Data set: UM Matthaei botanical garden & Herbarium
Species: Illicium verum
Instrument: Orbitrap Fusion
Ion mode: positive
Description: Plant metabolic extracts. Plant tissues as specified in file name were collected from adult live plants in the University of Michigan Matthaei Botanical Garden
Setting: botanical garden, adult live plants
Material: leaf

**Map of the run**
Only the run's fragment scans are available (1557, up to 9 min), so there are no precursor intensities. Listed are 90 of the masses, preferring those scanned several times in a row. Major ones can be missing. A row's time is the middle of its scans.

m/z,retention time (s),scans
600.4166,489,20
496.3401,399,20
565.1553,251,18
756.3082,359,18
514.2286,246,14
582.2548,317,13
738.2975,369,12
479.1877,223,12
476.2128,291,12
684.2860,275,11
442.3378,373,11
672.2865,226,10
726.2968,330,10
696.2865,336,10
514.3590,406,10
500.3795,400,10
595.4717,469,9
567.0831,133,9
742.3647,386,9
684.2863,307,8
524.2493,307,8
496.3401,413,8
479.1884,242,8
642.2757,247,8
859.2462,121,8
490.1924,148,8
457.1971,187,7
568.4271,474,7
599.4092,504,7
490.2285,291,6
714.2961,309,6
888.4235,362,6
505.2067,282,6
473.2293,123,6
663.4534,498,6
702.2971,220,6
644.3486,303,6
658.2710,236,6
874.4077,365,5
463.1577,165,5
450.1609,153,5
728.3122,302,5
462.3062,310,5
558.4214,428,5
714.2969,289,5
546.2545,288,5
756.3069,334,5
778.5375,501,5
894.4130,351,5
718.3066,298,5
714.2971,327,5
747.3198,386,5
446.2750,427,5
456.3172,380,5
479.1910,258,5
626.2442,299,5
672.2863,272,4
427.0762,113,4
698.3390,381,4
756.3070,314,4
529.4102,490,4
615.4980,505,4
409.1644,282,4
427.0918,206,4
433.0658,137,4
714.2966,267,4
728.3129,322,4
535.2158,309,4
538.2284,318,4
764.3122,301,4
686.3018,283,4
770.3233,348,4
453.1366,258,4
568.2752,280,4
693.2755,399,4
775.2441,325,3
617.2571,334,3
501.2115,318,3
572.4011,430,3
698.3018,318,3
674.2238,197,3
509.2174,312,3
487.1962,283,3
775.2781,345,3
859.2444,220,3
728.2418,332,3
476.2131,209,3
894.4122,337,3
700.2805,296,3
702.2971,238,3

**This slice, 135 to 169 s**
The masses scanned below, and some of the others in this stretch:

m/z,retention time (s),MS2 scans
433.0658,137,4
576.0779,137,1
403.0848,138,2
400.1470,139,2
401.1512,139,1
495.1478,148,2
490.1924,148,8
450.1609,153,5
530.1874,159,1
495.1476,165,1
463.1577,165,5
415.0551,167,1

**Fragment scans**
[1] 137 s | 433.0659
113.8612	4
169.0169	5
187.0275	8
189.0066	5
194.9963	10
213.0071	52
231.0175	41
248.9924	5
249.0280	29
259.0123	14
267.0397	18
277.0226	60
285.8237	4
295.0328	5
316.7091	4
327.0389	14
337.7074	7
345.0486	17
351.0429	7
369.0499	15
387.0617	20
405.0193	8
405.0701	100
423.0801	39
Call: Likely metal adduct ion.

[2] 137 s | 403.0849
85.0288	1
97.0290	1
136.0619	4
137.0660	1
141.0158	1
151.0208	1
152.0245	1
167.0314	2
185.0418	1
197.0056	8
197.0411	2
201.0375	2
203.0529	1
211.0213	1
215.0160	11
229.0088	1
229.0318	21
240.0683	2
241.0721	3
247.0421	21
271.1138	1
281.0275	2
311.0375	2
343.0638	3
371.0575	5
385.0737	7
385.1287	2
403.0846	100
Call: Assigned product ions: 247.0421 C7H12NaO8+, 229.0318 C7H10NaO7+, 215.0160 C6H8NaO7+, 197.0056 C6H6NaO6+. Likely formula C14H20O12 ([M+Na]+, ion C14H20NaO12+). Likely class: Organooxygen compounds.

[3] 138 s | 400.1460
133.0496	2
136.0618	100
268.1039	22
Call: Precursor loses C5H8O4 to 268.1039. Tentatively Nc1ncnc2c1ncn2C1OC(COC2OC(CO)C(O)C2O)C(O)C1O or a related isomer (C15H21N5O8, [M+H]+). Likely class: Purine nucleosides.
Candidates for C15H21N5O8 [M+H]+, with the chance of each: 34% Nc1ncnc2c1ncn2C1OC(COC2OC(CO)C(O)C2O)C(O)C1O; 18% Nc1ncnc2c1ncn2C1OC(CO)C(OC2OC(CO)C(O)C2O)C1O; 11% Nc1ncnc2c1ncn2C1OC(CO)C(O)C1OC1OC(CO)C(O)C1O; 4% Nc1ncnc2c1ncn2C1OC(COC2OCC(O)C(O)C2O)C(O)C1O; 4% OCC1OC(Nc2ncnc3c2ncn3C2OC(CO)C(O)C2O)C(O)C1O; 29% not listed

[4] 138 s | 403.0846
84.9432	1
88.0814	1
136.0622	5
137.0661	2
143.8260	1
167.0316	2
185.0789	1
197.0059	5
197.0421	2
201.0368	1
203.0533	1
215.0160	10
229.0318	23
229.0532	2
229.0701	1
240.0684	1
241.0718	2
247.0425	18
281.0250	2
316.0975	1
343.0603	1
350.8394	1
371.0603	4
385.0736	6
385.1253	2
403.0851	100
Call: Likely formula C14H20O12 ([M+Na]+, ion C14H20NaO12+). Likely class: Organooxygen compounds.

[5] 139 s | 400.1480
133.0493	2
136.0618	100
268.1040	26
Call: Likely formula C15H21N5O8 ([M+H]+, ion C15H22N5O8+). Likely class: Purine nucleosides.
Candidates for C15H21N5O8 [M+H]+, with the chance of each: 17% Nc1ncnc2c1ncn2C1OC(COC2OC(CO)C(O)C2O)C(O)C1O; 12% Nc1ncnc2c1ncn2C1OC(CO)C(O)C1OC1OC(CO)C(O)C1O; 12% OCC1OC(Nc2ncnc3c2ncn3C2OC(CO)C(O)C2O)C(O)C1O; 5% Nc1ncnc2c1ncn2C1OC(CO)C(OC2OC(CO)C(O)C2O)C1O; 3% N=c1c2ncn(C3OC(CO)C(O)C3O)c2ncn1C1OC(CO)C(O)C1O; 51% not listed

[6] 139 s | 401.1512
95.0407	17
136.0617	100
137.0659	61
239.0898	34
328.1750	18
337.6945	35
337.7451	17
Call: Best ion formula, uncertain: C15H22N5O8+. The selected precursor is its M+1 isotope peak.

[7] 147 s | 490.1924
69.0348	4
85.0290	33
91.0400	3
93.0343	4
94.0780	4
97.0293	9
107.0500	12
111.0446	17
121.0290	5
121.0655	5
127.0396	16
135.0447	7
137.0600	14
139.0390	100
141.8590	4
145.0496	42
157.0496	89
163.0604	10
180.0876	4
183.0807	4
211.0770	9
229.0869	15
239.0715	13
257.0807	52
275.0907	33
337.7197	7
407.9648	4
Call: Assigned ions: 157.0496 C7H9O4+, 139.0390 C7H7O3+. Likely formula C21H28O12 ([M+NH4]+, ion C21H32NO12+).

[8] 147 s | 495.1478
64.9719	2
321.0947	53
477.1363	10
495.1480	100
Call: Elutes with scan 7, and the two masses fit one molecule, C21H28O12, as [M+NH4]+ there and [M+Na]+ here. That would make the ion C21H28NaO12+.

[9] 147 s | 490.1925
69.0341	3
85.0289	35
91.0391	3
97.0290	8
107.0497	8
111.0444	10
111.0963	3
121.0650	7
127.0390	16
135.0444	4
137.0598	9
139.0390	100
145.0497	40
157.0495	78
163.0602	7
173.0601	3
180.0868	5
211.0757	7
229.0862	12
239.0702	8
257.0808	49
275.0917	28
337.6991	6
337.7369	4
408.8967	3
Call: Fragments: 257.0808 C15H13O4+, 157.0495 C7H9O4+, 145.0497 C6H9O4+, 139.0390 C7H7O3+, 127.0390 C6H7O3+, 85.0289 C4H5O2+. Likely formula C21H28O12 ([M+NH4]+, ion C21H32NO12+).

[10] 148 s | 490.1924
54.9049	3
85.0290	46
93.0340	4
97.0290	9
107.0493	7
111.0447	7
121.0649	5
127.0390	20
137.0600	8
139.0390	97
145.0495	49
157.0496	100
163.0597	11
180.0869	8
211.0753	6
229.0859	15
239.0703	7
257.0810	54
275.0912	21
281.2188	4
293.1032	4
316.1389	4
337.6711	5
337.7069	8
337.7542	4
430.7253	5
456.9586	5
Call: Likely formula C21H28O12 ([M+NH4]+, ion C21H32NO12+).

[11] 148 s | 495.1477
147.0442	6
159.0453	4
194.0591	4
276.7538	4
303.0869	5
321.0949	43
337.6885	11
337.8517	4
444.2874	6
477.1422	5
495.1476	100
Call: Elutes with scan 7, and the two masses fit one molecule, C21H28O12, as [M+NH4]+ there and [M+Na]+ here. The ion is then C21H28NaO12+.

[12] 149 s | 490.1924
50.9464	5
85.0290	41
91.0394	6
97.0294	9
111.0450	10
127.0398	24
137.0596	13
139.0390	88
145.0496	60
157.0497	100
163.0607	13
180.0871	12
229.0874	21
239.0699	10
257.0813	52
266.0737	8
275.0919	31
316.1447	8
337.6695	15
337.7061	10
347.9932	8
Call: Assigned ions: 157.0497 C7H9O4+, 145.0496 C6H9O4+, 139.0390 C7H7O3+. Likely formula C21H28O12 ([M+NH4]+, ion C21H32NO12+).

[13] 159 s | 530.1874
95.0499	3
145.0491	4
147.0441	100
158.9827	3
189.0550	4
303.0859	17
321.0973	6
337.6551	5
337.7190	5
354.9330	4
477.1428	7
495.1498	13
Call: Likely formula C23H28O13 ([M+NH4]+, ion C23H32NO13+).

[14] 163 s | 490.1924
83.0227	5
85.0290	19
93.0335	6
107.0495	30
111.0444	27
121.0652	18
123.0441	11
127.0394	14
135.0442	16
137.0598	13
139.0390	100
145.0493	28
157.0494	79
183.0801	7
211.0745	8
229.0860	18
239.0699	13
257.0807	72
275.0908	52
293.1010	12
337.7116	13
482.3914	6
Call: Likely formula C21H28O12 ([M+NH4]+, ion C21H32NO12+).

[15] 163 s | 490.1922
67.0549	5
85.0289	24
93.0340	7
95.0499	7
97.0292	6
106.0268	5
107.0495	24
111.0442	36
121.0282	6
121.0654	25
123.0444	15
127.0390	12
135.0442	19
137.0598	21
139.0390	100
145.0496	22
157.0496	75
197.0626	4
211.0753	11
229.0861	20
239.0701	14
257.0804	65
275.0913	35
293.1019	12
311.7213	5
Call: Likely formula C21H28O12 ([M+NH4]+, ion C21H32NO12+).

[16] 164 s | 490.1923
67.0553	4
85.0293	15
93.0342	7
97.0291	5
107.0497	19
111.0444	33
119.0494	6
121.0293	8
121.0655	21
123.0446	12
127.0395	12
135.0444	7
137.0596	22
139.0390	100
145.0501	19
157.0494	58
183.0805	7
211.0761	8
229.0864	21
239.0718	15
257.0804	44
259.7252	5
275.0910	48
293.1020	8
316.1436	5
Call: Likely formula C21H28O12 ([M+NH4]+, ion C21H32NO12+).

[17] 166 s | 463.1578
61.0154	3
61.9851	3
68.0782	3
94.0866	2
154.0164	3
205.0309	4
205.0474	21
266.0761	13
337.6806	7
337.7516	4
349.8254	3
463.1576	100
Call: Best ion formula, uncertain: C21H28NaO10+.

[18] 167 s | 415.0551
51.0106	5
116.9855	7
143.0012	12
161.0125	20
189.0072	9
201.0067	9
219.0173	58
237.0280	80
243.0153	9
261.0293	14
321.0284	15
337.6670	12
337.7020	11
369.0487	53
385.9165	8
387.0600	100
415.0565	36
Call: Likely metal adduct ion.

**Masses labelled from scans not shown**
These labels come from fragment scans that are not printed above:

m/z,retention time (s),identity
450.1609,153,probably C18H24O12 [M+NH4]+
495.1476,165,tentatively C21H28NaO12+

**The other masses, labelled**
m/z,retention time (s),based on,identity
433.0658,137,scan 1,probably a metal adduct ion
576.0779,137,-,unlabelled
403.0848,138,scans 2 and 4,probably C14H20O12 [M+Na]+
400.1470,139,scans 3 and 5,"tentatively Nc1ncnc2c1ncn2C1OC(COC2OC(CO)C(O)C2O)C(O)C1O or an isomer, C15H21N5O8 [M+H]+"
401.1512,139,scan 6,perhaps an isotope peak of C15H22N5O8+
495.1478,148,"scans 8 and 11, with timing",probably [M+Na]+ of the molecule that gives 490.1924 (C21H28O12)
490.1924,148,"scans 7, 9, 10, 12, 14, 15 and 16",probably C21H28O12 [M+NH4]+
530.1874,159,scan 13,probably C23H28O13 [M+NH4]+
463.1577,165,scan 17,tentatively C21H28NaO10+
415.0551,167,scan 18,probably a metal adduct ion

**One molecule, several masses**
- At 148 s, 2 masses probably come from one molecule, C21H28O12: 490.1924 [M+NH4]+ and 495.1478 [M+Na]+.